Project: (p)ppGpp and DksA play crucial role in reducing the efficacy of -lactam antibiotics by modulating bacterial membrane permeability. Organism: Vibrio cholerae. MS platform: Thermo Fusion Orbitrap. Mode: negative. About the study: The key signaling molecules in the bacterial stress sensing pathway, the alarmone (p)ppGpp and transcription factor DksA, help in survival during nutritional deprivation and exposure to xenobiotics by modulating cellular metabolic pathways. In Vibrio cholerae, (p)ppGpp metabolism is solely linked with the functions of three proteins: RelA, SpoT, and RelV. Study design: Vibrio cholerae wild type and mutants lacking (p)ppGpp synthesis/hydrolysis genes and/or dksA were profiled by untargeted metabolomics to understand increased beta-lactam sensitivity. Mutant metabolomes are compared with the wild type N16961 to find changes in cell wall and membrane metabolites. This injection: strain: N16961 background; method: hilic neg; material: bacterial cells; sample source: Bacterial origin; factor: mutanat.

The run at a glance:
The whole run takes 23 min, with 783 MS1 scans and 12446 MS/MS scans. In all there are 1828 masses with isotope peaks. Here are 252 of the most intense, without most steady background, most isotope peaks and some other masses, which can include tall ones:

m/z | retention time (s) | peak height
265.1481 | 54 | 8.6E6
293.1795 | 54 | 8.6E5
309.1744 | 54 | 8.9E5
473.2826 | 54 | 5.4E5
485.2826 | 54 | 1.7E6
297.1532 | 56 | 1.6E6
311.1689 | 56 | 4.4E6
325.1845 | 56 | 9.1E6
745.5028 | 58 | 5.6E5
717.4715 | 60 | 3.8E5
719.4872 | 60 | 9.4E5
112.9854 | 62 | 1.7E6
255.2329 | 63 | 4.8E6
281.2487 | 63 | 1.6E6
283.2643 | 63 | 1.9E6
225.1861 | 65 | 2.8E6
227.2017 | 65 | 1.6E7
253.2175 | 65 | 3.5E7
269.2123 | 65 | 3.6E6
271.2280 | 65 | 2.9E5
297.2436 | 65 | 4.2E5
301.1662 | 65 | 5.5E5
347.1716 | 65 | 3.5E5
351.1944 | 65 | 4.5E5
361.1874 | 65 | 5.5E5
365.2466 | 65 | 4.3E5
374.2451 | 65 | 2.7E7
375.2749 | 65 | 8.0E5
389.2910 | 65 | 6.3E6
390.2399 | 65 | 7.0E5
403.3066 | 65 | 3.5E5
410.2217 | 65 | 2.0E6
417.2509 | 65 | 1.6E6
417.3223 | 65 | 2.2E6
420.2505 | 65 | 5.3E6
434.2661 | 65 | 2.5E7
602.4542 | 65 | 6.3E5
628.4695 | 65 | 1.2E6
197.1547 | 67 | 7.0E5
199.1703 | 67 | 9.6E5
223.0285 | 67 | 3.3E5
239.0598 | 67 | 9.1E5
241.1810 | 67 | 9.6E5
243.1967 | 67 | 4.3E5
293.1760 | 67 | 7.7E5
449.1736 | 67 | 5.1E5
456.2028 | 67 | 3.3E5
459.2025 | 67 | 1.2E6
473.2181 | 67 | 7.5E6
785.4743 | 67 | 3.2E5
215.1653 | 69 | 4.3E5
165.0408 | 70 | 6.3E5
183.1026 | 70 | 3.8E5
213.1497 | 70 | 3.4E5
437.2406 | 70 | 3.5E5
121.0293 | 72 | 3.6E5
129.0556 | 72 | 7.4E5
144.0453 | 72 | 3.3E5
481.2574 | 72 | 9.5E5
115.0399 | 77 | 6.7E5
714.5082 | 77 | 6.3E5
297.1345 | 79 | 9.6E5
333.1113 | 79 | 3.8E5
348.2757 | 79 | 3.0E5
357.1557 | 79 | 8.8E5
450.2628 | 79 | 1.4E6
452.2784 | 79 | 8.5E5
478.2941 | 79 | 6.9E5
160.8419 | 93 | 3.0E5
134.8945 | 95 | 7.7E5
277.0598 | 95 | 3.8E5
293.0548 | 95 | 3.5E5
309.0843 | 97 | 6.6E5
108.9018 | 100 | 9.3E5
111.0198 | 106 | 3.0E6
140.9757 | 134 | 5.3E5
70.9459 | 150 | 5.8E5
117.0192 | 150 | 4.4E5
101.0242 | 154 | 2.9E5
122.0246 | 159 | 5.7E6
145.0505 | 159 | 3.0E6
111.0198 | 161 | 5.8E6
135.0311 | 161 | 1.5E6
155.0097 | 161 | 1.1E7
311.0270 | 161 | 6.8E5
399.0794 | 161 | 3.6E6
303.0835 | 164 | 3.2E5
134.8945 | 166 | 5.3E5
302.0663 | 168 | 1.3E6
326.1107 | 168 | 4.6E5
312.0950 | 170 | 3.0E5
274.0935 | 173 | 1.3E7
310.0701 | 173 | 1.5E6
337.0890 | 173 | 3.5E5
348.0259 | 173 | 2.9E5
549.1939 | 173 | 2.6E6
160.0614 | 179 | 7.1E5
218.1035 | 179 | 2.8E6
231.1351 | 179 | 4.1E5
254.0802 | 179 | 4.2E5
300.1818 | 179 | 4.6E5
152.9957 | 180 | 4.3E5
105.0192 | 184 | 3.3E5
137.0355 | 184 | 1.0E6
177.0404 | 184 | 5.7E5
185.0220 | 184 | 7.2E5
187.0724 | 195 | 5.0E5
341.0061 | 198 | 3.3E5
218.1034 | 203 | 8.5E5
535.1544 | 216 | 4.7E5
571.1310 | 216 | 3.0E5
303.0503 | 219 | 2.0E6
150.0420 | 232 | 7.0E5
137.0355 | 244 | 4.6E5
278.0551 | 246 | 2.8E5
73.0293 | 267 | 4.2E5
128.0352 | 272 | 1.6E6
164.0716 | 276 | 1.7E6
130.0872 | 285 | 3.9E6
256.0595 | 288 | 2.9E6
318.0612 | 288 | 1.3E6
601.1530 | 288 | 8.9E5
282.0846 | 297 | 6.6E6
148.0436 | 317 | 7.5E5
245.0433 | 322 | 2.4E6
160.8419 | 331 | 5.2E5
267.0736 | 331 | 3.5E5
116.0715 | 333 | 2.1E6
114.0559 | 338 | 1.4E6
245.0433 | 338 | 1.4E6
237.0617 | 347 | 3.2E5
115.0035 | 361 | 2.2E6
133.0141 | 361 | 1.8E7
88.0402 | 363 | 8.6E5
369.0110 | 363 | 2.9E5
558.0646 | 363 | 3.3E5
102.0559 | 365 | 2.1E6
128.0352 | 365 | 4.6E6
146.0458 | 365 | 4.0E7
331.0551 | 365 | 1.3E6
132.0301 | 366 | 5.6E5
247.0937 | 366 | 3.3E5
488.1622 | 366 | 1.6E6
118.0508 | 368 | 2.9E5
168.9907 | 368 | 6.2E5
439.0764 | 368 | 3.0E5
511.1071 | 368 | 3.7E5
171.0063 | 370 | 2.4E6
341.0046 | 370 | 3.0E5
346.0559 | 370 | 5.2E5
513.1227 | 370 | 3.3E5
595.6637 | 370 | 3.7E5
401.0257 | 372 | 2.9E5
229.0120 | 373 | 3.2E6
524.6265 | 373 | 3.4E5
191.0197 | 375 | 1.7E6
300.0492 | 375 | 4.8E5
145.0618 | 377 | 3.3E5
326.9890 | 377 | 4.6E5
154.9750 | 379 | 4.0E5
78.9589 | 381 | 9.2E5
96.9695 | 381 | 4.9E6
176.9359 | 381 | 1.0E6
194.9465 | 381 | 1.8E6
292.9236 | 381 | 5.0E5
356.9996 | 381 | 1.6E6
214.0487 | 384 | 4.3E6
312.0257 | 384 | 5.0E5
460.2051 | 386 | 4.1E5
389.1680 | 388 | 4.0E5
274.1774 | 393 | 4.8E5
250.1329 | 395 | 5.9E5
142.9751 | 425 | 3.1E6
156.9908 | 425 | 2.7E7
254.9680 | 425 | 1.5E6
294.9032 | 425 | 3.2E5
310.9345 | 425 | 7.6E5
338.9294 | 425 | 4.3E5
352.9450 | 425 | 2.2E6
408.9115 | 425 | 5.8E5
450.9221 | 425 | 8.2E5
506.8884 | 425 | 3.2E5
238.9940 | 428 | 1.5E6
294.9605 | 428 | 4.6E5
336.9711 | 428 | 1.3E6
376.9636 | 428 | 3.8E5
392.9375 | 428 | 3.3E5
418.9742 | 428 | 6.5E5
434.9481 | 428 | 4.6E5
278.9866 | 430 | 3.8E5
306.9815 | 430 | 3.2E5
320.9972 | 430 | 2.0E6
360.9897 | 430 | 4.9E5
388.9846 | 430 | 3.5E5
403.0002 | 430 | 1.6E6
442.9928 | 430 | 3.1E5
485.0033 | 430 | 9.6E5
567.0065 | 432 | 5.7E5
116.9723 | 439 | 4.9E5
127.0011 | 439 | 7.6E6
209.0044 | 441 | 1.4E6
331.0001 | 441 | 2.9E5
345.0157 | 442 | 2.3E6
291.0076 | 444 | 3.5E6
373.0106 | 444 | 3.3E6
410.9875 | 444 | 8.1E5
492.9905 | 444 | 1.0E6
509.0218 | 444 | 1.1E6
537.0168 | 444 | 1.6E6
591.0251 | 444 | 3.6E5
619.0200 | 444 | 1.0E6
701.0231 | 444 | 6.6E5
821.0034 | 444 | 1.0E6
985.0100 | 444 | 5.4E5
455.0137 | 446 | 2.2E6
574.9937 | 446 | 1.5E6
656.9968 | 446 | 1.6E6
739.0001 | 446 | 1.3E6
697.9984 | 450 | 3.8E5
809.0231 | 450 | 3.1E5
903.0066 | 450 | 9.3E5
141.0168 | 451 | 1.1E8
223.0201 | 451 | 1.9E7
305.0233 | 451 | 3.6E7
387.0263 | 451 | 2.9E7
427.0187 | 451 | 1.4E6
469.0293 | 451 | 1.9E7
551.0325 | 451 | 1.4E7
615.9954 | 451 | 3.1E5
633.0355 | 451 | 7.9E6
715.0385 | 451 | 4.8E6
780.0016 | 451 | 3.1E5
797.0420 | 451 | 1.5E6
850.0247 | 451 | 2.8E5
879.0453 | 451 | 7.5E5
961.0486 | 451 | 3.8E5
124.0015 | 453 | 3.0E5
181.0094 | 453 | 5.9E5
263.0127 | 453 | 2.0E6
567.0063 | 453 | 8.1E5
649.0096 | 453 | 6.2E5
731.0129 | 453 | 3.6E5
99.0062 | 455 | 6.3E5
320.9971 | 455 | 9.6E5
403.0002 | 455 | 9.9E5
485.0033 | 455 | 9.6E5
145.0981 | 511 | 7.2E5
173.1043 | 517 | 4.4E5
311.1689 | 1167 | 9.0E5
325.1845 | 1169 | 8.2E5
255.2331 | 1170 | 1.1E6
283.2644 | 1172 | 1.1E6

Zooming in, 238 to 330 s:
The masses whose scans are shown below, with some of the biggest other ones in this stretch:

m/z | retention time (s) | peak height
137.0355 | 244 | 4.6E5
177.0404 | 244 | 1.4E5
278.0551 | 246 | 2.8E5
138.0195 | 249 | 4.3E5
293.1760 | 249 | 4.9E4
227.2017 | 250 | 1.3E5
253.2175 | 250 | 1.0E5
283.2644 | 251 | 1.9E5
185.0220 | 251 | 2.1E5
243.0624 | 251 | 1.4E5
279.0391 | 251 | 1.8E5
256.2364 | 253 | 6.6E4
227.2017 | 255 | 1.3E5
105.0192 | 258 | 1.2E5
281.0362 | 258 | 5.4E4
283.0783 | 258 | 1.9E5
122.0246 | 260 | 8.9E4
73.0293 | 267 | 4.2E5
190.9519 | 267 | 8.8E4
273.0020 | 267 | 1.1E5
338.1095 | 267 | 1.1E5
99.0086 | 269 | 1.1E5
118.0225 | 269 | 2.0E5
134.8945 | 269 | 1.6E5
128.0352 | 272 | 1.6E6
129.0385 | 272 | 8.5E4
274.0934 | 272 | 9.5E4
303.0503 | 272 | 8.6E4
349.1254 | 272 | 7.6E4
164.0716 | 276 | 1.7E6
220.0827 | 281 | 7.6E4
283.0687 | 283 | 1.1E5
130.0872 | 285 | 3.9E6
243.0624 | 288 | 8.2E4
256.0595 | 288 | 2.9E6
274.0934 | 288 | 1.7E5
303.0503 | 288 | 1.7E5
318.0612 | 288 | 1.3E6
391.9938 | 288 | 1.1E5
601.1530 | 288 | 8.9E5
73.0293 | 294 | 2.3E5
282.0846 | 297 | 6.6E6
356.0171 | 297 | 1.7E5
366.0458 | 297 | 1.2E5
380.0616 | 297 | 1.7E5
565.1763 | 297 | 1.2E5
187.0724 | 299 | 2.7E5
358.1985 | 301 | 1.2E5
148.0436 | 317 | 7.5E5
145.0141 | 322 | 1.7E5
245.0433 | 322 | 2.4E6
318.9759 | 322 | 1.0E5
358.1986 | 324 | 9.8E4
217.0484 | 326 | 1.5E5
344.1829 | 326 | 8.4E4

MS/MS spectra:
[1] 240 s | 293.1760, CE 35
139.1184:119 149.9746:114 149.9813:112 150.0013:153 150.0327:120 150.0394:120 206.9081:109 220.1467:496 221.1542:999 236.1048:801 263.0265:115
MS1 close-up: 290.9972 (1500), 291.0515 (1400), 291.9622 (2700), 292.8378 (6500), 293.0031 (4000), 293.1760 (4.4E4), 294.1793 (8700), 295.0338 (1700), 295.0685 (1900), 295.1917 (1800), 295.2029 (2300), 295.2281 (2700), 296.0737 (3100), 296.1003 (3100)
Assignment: Composition C17H25O4-; not identified further. A better scan would help confirm this.
Peak formulas, by exact mass:
220.1467 C14H20O2-•
221.1542 C14H21O2- (loss of C3H4O2)
236.1048 C13H16O4-•

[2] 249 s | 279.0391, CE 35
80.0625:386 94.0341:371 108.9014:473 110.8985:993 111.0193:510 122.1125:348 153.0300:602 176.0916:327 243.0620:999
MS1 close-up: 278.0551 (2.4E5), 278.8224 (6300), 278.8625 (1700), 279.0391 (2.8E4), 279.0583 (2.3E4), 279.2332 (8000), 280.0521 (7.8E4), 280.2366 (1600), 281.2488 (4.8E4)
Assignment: [M+Cl]- of C9H12N2O6; a weak lead is Pseudouridine, O=c1[nH]cc(C2OC(CO)C(O)C2O)c(=O)[nH]1 or something close to it. The spectrum may be mixed.

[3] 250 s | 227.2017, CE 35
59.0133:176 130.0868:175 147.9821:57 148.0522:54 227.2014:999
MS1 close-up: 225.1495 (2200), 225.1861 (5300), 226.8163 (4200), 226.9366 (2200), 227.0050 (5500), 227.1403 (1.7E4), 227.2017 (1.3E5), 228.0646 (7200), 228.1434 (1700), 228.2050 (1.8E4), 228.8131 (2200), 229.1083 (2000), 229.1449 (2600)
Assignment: Composition C14H27O2-; not identified further.

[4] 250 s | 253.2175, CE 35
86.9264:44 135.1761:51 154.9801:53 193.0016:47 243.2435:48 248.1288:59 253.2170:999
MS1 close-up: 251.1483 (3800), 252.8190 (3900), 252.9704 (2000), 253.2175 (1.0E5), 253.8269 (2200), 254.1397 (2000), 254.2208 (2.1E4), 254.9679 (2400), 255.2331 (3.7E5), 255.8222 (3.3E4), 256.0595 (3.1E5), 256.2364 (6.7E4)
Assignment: Best ion formula, uncertain: C16H29O2-.

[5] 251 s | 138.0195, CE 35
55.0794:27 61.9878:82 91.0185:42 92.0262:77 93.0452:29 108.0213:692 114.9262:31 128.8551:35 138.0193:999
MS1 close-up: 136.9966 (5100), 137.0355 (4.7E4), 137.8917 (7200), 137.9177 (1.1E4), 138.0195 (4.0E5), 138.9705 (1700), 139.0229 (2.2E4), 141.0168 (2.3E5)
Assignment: Composition C6H4NO3-; not identified further.

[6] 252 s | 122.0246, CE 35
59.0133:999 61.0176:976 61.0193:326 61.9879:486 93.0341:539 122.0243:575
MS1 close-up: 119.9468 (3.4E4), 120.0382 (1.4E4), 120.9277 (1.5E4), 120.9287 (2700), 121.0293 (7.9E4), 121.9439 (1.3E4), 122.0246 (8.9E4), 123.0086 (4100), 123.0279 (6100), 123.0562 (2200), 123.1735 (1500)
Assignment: Composition C6H4NO2-; not identified further. A better scan would help confirm this.

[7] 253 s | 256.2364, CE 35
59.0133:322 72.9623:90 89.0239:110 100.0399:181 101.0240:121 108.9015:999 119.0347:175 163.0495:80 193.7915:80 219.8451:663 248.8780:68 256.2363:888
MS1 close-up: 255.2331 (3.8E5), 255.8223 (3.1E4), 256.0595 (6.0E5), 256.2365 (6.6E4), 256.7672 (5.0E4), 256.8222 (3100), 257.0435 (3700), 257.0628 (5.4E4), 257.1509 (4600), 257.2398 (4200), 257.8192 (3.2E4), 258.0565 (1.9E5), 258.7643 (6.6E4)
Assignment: Composition C16H31O2-; not identified further. The selected precursor is its M+1 isotope peak. The spectrum may be mixed.

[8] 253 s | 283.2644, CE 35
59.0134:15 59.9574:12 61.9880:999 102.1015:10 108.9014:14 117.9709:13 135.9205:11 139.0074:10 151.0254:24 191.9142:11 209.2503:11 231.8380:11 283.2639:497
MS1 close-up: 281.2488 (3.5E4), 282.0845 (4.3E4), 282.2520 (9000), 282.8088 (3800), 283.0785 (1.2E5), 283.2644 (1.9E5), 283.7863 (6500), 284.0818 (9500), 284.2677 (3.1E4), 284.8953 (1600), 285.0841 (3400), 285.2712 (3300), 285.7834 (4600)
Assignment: Best ion formula, uncertain: C18H35O2-. Some main peaks are unassigned, so the spectrum may be mixed.

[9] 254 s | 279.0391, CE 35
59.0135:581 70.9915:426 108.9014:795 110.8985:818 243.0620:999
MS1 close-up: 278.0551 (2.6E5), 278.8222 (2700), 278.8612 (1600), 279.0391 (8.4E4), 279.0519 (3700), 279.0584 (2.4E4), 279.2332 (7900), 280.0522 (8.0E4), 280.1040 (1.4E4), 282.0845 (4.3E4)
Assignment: Best ion formula, uncertain: C9H12ClN2O6-. A better scan would help confirm this.

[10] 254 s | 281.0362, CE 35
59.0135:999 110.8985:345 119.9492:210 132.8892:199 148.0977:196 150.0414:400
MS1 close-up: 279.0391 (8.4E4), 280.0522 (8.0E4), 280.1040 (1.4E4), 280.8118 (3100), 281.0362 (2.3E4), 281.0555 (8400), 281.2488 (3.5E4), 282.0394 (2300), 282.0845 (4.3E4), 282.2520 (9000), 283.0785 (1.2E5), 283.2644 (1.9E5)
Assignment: Best ion formula, uncertain: C9H12ClN2O6-. The selected precursor is its M+2 isotope peak. The spectrum may be mixed.

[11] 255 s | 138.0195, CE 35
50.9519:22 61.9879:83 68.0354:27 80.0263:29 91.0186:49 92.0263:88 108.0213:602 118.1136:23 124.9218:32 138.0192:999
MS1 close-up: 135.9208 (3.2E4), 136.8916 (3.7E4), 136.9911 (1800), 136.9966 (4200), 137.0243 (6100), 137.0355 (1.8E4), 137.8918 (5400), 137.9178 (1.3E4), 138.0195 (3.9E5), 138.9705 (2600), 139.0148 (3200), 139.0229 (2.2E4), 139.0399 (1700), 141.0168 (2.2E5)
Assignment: Composition C6H4NO3-; not identified further.

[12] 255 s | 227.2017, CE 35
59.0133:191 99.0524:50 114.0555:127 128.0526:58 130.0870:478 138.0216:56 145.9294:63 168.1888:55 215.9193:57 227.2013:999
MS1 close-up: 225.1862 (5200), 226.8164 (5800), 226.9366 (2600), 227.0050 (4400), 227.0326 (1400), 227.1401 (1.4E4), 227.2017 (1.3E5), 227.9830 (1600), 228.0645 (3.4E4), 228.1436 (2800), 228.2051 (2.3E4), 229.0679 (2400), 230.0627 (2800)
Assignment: Composition C14H27O2-; not identified further.

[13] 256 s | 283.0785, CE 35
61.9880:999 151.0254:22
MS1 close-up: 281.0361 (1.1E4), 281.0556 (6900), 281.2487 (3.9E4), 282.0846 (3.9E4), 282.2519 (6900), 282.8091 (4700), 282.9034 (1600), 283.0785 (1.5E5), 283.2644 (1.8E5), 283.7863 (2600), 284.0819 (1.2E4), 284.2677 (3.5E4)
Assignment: Best ion formula, uncertain: C8H15N2O9-. A better scan would help confirm this. The spectrum may be mixed.

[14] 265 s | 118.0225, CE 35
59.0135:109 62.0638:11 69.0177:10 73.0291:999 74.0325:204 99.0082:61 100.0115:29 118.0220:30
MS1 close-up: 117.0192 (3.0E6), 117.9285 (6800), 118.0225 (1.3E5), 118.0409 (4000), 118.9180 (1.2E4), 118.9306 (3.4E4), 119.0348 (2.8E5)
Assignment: Best ion formula, uncertain: C4H5O4-. The selected precursor is its M+1 isotope peak.

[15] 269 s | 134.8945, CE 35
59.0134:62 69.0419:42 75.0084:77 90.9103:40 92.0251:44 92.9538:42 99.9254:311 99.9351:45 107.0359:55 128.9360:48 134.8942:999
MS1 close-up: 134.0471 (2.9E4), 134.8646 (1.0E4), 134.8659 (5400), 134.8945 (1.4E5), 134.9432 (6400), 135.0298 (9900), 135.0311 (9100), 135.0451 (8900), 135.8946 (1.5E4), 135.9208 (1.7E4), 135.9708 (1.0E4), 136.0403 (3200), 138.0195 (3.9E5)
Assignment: No confident formula. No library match.

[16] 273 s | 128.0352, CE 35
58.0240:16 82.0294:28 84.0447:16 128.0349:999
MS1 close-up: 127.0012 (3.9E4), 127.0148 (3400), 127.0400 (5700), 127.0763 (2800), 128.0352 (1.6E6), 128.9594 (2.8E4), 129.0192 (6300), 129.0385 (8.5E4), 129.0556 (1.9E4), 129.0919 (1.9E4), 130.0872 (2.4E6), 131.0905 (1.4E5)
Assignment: Composition C5H6NO3-; not identified further.
Peak formulas, by exact mass:
82.0294 C4H4NO- (loss of CH2O2)
84.0447 C4H6NO- (loss of CO2)
128.0349 C5H6NO3- (precursor)

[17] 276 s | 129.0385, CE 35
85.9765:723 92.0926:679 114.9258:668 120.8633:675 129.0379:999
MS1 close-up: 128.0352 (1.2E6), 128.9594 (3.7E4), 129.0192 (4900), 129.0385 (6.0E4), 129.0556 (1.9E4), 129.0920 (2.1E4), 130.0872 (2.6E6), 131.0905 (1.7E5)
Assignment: Composition C5H6NO3-; not identified further. The selected precursor is its M+1 isotope peak. The spectrum may be mixed.

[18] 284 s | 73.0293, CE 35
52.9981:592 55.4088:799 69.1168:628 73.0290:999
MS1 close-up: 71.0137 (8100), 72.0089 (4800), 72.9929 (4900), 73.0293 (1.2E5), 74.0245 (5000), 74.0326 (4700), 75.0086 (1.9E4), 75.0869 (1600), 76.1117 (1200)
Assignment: Composition C3H5O2-; not identified further. May be an in-source fragment. Some main peaks are unassigned, so the spectrum may be mixed.

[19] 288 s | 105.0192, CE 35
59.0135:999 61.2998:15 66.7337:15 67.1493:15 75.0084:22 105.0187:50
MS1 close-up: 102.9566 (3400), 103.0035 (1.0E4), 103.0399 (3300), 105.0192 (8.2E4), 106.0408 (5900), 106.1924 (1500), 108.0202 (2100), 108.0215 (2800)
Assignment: Composition C3H5O4-; not identified further.
Peak formulas, by exact mass:
59.0135 C2H3O2- (loss of CH2O2)
105.0187 C3H5O4- (precursor)

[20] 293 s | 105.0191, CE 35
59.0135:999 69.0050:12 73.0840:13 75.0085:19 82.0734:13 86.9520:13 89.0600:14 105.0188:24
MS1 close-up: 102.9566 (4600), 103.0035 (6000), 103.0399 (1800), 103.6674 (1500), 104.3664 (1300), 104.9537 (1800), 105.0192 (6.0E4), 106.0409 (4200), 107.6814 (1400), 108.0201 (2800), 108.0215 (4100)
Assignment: Composition C3H5O4-; not identified further. A better scan would help confirm this.
Peak formulas, by exact mass:
59.0135 C2H3O2- (loss of CH2O2)
105.0188 C3H5O4- (precursor)

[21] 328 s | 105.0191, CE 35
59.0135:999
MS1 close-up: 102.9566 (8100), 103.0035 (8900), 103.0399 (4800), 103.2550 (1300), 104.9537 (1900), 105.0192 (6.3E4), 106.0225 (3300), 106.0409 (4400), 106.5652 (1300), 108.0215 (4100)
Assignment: Composition C3H5O4-; not identified further. A better scan would help confirm this.
Peak formulas, by exact mass:
59.0135 C2H3O2- (loss of CH2O2)

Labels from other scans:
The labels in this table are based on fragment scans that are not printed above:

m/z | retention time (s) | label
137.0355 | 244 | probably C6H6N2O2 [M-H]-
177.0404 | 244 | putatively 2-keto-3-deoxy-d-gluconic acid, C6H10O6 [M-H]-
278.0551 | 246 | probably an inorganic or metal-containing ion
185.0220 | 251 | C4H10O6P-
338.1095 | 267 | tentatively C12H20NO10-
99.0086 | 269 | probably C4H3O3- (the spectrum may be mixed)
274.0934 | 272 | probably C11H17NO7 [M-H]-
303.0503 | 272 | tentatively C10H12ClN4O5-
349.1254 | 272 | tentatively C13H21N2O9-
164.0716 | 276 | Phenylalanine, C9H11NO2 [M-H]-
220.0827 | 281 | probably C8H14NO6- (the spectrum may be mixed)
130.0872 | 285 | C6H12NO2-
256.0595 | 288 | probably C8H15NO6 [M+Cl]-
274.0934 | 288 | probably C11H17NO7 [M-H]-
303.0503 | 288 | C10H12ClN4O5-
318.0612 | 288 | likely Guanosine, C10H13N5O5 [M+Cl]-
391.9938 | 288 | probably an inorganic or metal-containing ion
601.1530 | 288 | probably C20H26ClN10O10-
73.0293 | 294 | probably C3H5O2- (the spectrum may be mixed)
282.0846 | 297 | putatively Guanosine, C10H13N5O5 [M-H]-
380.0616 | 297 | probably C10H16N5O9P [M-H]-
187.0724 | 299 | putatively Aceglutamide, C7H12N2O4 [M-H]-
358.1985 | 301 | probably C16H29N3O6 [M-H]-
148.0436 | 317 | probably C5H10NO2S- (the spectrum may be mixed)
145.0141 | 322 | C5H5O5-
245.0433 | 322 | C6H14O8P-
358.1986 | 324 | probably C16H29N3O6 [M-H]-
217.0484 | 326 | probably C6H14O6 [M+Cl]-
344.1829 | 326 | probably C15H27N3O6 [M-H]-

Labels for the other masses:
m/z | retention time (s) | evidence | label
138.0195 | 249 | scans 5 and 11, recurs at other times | probably C6H4NO3- (perhaps background, or a peak's tail)
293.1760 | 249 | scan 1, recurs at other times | probably C17H25O4- (perhaps background, or a peak's tail)
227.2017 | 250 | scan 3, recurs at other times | probably C14H27O2- (perhaps background, or a peak's tail)
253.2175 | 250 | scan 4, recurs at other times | tentatively C16H29O2- (perhaps background, or a peak's tail)
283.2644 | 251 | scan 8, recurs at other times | tentatively C18H35O2- (the spectrum may be mixed) (perhaps background, or a peak's tail)
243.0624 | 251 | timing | probably [M-H]- of the molecule that gives 279.0391 (tentatively Pseudouridine or an isomer)
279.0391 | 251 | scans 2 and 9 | tentatively Pseudouridine or an isomer, C9H12N2O6 [M+Cl]- (the spectrum may be mixed)
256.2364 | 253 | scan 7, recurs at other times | perhaps an isotope peak of C16H31O2- (perhaps background, or a peak's tail)
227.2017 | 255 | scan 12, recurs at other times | probably C14H27O2- (perhaps background, or a peak's tail)
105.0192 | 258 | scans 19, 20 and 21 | C3H5O4-
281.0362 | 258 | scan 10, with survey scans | probably an isotope peak of 279.0391
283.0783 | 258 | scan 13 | tentatively C8H15N2O9- (the spectrum may be mixed)
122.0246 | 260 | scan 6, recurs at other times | probably C6H4NO2- (perhaps background, or a peak's tail)
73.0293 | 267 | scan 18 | probably C3H5O2- (the spectrum may be mixed)
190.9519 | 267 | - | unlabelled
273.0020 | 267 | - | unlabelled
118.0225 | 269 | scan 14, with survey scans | probably an isotope peak of 117.0192
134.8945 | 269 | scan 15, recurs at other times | unlabelled (perhaps background, or a peak's tail)
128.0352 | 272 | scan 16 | C5H6NO3-
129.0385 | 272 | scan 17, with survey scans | probably an isotope peak of 128.0352
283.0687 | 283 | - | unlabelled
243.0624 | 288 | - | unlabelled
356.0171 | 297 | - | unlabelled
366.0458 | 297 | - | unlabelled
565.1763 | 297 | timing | probably [2M-H]- of the molecule that gives 282.0846 (putatively Guanosine)
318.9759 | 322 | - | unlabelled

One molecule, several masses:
- At 251 s, 2 masses probably come from one molecule, tentatively Pseudouridine or an isomer (C9H12N2O6): 279.0391 [M+Cl]- and 243.0624 [M-H]-.
- At 297 s, 2 masses probably come from one molecule, putatively Guanosine (C10H13N5O5): 282.0846 [M-H]- and 565.1763 [2M-H]-.